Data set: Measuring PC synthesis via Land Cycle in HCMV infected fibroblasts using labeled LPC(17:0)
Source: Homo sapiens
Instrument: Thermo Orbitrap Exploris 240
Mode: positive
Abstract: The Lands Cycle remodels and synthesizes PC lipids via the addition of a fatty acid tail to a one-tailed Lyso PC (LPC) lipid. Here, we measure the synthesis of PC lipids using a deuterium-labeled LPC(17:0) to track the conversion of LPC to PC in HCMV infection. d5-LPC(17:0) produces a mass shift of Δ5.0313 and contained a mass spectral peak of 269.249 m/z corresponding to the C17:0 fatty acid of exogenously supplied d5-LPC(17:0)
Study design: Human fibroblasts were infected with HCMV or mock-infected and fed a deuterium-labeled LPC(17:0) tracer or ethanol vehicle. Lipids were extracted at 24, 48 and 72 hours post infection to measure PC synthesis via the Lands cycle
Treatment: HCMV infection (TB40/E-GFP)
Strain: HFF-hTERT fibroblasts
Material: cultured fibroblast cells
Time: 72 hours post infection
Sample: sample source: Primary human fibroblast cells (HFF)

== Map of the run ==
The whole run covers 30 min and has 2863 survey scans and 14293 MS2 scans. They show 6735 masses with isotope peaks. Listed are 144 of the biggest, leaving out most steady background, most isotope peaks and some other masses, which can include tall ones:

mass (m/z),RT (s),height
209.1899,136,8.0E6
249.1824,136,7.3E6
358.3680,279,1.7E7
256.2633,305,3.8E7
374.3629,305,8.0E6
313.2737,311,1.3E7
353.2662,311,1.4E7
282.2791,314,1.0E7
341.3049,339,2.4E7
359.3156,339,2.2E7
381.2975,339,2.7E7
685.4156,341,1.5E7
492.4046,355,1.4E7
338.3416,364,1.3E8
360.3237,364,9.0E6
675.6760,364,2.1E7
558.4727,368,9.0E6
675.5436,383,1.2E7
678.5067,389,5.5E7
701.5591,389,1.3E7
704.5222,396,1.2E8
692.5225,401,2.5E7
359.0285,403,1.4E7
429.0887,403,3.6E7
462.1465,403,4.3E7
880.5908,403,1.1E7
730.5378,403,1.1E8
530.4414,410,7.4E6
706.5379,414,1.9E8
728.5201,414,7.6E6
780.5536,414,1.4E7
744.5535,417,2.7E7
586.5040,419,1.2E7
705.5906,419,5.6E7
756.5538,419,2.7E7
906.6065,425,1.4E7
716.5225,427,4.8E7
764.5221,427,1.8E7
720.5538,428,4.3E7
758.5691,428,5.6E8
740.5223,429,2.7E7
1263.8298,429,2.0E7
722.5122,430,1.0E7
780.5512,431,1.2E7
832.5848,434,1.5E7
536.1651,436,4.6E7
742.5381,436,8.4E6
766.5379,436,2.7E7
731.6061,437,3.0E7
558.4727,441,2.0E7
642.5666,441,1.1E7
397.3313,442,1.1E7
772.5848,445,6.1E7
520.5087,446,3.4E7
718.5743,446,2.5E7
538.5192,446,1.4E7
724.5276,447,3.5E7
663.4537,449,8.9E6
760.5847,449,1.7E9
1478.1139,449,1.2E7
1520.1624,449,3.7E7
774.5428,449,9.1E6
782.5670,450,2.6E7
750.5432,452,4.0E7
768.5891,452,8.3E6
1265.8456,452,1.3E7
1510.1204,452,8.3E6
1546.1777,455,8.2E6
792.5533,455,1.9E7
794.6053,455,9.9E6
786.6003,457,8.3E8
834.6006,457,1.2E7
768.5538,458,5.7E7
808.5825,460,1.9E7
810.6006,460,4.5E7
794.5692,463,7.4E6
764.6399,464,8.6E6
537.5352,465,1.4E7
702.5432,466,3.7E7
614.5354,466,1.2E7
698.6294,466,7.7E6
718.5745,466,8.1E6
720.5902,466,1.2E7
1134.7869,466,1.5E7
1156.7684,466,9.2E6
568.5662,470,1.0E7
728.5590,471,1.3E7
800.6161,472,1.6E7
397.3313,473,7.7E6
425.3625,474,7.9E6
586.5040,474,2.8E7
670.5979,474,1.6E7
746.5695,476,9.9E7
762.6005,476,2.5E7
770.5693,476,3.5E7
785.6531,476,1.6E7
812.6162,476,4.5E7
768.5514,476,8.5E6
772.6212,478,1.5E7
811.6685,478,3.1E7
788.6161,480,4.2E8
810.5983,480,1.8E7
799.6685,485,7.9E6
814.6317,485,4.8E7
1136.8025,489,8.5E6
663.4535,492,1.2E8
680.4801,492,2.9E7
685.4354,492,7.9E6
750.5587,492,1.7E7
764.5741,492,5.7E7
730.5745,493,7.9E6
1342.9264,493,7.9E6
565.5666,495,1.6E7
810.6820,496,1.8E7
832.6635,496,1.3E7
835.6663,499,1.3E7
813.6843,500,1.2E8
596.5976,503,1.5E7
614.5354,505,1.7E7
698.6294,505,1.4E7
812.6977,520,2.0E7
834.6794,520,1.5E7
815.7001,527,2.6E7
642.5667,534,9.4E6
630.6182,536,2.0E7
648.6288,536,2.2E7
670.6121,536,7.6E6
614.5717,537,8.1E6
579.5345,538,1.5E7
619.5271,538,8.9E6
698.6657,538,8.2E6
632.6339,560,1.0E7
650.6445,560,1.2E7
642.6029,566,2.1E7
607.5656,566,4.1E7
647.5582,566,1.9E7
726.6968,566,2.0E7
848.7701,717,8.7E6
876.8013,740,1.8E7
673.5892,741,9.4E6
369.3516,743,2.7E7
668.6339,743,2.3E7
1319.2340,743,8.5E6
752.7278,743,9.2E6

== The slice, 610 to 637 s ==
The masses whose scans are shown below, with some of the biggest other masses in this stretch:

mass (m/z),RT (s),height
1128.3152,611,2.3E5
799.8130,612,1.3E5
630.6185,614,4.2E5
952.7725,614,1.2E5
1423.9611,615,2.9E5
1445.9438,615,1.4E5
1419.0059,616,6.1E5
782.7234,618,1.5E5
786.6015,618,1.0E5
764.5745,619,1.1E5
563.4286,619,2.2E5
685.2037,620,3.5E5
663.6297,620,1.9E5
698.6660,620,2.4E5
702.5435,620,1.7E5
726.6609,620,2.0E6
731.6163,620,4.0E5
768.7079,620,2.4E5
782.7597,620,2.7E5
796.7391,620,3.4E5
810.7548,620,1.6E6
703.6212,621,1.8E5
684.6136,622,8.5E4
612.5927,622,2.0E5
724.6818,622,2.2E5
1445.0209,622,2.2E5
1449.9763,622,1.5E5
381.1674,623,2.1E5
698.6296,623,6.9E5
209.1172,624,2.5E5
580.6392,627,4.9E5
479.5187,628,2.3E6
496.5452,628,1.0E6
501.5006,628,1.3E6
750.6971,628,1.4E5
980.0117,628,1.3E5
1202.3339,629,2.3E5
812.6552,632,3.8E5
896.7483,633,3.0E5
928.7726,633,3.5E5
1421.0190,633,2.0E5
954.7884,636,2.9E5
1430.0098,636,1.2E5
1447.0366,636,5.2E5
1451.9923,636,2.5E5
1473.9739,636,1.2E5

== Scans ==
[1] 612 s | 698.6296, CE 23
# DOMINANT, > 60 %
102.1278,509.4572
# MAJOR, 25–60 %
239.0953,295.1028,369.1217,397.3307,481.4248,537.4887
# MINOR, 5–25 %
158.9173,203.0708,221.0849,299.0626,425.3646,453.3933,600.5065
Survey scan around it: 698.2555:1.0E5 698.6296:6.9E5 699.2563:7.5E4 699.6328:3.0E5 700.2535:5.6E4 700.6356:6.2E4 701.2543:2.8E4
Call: Composition C42H84NO6+; not identified further. Likely class: Glycerolipids.
Assigned peaks: 537.4887 C34H65O4+ (loss of C8H19NO2); 509.4572 C32H61O4+ (loss of C10H23NO2); 481.4248 C30H57O4+; 453.3933 C28H53O4+; 397.3307 C24H45O4+

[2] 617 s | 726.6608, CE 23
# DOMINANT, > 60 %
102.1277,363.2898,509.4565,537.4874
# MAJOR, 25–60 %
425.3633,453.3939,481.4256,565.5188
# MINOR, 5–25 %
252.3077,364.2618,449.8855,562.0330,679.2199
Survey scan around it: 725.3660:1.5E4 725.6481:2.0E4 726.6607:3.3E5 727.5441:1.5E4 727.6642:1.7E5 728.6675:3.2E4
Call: Composition C44H88NO6+; not identified further. Likely class: Glycerolipids.
Assigned peaks: 565.5188 C36H69O4+ (loss of C8H19NO2); 537.4874 C34H65O4+ (loss of C10H23NO2); 509.4565 C32H61O4+; 481.4256 C30H57O4+; 453.3939 C28H53O4+; 425.3633 C26H49O4+; 363.2898 C23H39O3+

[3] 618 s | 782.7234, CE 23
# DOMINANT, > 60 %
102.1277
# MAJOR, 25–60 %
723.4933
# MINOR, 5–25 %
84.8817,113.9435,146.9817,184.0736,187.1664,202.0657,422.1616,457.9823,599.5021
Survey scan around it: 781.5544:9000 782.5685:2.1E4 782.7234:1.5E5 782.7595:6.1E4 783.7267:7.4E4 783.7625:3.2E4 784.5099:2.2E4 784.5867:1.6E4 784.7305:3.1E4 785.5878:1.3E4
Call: Composition C48H96NO6+; not identified further.

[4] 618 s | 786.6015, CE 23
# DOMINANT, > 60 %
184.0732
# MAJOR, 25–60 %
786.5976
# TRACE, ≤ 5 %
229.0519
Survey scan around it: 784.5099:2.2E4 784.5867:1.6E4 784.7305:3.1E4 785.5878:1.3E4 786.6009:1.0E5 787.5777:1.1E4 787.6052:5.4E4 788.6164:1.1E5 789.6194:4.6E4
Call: Composition C44H85NO8P+; not identified further. Likely class: Glycerophospholipids.
Assigned peaks: 786.5976 C44H85NO8P+ (precursor); 184.0732 C5H15NO4P+

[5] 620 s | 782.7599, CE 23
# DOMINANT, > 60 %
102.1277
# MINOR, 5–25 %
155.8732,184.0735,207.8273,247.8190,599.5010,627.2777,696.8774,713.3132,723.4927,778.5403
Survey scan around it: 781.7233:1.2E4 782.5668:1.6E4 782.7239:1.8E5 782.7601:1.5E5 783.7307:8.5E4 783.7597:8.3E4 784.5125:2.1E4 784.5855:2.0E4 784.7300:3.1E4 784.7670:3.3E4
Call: Tentative composition C49H100NO5+. This scan alone may not settle the call. The spectrum may be mixed.
Assigned peaks: 102.1277 C6H16N+

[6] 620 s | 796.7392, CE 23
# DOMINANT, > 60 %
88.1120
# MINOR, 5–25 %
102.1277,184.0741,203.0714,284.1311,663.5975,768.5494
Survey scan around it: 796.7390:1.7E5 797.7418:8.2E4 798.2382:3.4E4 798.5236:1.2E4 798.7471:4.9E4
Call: Composition C49H98NO6+; not identified further. This scan alone may not settle the call.

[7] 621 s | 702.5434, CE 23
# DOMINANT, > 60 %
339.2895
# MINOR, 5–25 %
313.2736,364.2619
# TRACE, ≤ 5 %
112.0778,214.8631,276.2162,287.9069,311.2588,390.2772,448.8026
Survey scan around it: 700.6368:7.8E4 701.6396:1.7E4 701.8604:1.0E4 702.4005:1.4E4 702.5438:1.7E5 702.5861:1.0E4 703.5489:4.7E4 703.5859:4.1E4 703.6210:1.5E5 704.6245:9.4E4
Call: C39H77NO7P+; most likely C39H76NO7P as [M+H]+. No structure assigned.
Assigned peaks: 390.2772 C20H41NO4P+; 364.2619 C18H39NO4P+; 339.2895 C21H39O3+; 313.2736 C19H37O3+; 311.2588 C19H35O3+

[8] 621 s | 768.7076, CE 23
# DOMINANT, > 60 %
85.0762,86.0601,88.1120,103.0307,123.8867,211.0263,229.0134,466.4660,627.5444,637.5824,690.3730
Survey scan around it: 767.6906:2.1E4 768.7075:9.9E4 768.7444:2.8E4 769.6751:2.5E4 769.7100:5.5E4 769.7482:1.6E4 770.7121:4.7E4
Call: Tentative composition C47H94NO6+. This scan alone may not settle the call.

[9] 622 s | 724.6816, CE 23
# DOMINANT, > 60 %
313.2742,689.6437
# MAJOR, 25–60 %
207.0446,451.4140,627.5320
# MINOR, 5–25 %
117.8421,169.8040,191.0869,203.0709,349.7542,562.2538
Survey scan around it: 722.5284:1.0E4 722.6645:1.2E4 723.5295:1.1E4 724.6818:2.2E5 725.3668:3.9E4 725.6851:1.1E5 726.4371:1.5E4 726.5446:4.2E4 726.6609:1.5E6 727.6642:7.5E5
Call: [M+NH4]+ of DG 16:0_26:1, C45H86O5 (rule-based lipid annotation).
Assigned peaks: 689.6437 C45H85O4+ (loss of H2O + NH3); 451.4140 C29H55O3+; 313.2742 C19H37O3+

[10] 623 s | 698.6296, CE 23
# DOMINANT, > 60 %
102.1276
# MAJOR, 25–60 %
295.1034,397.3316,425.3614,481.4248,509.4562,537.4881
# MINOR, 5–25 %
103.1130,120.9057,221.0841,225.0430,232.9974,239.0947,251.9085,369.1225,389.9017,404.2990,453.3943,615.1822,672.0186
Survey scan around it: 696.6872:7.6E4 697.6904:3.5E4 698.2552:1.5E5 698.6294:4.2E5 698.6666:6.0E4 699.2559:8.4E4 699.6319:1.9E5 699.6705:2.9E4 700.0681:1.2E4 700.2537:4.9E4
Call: Composition C42H84NO6+; not identified further.
Assigned peaks: 537.4881 C34H65O4+ (loss of C8H19NO2); 509.4562 C32H61O4+ (loss of C10H23NO2); 481.4248 C30H57O4+; 453.3943 C28H53O4+; 425.3614 C26H49O4+; 397.3316 C24H45O4+

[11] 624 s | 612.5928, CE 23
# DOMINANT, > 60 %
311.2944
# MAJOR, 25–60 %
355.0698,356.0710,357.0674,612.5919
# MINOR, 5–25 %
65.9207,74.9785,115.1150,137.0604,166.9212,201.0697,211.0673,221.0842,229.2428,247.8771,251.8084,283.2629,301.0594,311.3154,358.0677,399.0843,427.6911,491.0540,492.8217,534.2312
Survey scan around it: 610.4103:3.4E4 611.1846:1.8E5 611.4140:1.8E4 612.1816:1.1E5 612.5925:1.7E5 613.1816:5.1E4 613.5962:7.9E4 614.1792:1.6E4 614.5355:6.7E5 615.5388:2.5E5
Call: [M+NH4]+ of C38H74O4; a weak lead is Glycol distearate, CCCCCCCCCCCCCCCCCC(=O)OCCOC(=O)CCCCCCCCCCCCCCCCC or something close to it. Much of the strong signal is not assigned to this ion.

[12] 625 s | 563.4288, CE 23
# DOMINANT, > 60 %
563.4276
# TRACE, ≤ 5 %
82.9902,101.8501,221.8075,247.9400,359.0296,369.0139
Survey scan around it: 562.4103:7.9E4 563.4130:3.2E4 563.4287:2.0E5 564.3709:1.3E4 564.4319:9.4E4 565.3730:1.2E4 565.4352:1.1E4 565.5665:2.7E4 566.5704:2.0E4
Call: Tentative composition C32H60NaO6+. Another ion of the same compound would help confirm this.

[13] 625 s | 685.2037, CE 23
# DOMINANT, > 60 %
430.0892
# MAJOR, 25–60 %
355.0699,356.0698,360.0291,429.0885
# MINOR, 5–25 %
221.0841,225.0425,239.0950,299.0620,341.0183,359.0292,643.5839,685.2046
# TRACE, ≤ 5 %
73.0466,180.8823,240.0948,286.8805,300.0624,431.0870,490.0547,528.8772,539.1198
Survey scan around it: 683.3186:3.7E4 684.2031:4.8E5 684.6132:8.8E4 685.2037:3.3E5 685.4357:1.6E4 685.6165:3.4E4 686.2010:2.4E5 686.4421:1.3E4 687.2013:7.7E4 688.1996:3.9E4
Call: Likely siloxane background ion.

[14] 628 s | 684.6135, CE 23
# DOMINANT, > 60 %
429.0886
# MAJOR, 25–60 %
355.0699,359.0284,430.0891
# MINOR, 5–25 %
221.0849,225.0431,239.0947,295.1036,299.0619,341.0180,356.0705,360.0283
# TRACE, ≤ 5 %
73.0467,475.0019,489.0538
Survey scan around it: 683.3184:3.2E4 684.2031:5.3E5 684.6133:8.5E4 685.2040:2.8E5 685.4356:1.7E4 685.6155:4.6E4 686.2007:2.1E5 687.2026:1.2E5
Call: Likely siloxane background ion. The spectrum may be mixed.

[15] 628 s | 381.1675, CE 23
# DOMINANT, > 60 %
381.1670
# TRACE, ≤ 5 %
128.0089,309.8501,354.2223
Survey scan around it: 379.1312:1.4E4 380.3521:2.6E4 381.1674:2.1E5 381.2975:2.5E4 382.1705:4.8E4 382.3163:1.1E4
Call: Tentative composition C21H26NaO5+. Another ion of the same compound would help confirm this.

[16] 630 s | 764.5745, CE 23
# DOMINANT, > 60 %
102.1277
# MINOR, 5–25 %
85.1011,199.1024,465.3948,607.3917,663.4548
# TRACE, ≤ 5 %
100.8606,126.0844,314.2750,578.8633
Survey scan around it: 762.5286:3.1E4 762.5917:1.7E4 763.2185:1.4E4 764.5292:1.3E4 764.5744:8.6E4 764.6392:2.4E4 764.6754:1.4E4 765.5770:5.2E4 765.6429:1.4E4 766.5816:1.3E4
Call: Unknown.

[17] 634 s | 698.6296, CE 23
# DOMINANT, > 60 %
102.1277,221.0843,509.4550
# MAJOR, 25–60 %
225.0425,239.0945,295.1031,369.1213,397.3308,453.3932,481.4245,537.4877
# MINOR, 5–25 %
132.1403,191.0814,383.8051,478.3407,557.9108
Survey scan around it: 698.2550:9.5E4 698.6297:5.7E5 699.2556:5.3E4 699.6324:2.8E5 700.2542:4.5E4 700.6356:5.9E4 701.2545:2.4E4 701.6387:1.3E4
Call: Composition C42H84NO6+; not identified further.

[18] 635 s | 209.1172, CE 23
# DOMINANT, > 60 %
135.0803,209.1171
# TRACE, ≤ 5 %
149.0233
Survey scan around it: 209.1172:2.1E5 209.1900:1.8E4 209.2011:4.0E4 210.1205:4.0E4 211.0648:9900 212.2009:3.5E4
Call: C12H17O3+; most likely C12H16O3 as [M+H]+. No structure assigned.
Assigned peaks: 209.1171 C12H17O3+ (precursor); 135.0803 C9H11O+ (loss of C3H6O2)

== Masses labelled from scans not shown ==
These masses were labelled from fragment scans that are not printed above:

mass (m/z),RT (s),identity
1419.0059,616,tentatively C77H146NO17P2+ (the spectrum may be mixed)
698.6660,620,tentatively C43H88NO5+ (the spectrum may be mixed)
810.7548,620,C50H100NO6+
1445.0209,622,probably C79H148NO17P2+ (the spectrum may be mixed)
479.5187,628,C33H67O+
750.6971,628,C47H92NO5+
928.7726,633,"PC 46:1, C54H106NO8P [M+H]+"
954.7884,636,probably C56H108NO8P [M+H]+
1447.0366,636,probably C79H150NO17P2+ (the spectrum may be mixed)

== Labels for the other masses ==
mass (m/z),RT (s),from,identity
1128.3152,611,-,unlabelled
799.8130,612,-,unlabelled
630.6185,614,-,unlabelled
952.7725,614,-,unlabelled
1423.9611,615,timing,probably [M+Na]+ of the molecule that gives 1419.0059 (tentatively C77H142O17P2)
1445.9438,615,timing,probably [M+2Na-H]+ of the molecule that gives 1419.0059 (tentatively C77H142O17P2)
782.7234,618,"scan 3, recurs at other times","C48H96NO6+ (perhaps background, or a peak's tail)"
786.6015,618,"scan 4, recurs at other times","C44H85NO8P+ (perhaps background, or a peak's tail)"
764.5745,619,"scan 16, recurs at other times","unlabelled (perhaps background, or a peak's tail)"
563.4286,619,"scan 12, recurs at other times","tentatively C32H60NaO6+ (perhaps background, or a peak's tail)"
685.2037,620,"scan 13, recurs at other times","probably a siloxane background ion (perhaps background, or a peak's tail)"
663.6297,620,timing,probably [M+H-H2O]+ of the molecule that gives 698.6660 (tentatively C43H84O5)
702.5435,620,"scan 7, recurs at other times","probably C39H76NO7P [M+H]+ (perhaps background, or a peak's tail)"
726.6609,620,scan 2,C44H88NO6+
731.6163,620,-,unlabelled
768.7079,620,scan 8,tentatively C47H94NO6+
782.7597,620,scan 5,tentatively C49H100NO5+ (the spectrum may be mixed)
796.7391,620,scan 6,probably C49H98NO6+
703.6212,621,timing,probably [M+Na]+ of the molecule that gives 698.6660 (tentatively C43H84O5)
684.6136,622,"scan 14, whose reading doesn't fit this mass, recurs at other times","unlabelled (perhaps background, or a peak's tail)"
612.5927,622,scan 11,"tentatively Glycol distearate or an isomer, C38H74O4 [M+NH4]+ (the spectrum may be mixed), usually a lab contaminant"
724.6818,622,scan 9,"DG 16:0_26:1, C45H86O5 [M+NH4]+"
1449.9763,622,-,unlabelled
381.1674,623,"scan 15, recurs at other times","tentatively C21H26NaO5+ (perhaps background, or a peak's tail)"
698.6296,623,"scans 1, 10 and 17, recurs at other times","C42H84NO6+ (perhaps background, or a peak's tail)"
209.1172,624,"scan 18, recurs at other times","probably C12H16O3 [M+H]+ (perhaps background, or a peak's tail)"
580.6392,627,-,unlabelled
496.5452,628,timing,probably [M+NH4]+ of the molecule that gives 479.5187 (C33H66O)
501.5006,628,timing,probably [M+Na]+ of the molecule that gives 479.5187 (C33H66O)
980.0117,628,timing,probably [2M+Na]+ of the molecule that gives 479.5187 (C33H66O)
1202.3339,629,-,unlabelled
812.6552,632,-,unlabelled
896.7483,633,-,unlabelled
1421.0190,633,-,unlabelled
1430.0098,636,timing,probably [M+H]+ of the molecule that gives 1447.0366 (C79H146O17P2)
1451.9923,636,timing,probably [M+Na]+ of the molecule that gives 1447.0366 (C79H146O17P2)
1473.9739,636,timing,probably [M+2Na-H]+ of the molecule that gives 1447.0366 (C79H146O17P2)

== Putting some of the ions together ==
- At 616 s, 3 masses probably come from one molecule, C77H142O17P2: 1419.0059 [M+NH4]+, 1423.9611 [M+Na]+ and 1445.9438 [M+2Na-H]+.
- At 620 s, 3 masses probably come from one molecule, C43H84O5: 698.6660 [M+NH4]+, 703.6212 [M+Na]+ and 663.6297 [M+H-H2O]+.
- At 628 s, 4 masses probably come from one molecule, C33H66O: 479.5187 [M+H]+, 501.5006 [M+Na]+, 496.5452 [M+NH4]+ and 980.0117 [2M+Na]+.
- At 636 s, 4 masses probably come from one molecule, C79H146O17P2: 1447.0366 [M+NH4]+, 1430.0098 [M+H]+, 1451.9923 [M+Na]+ and 1473.9739 [M+2Na-H]+.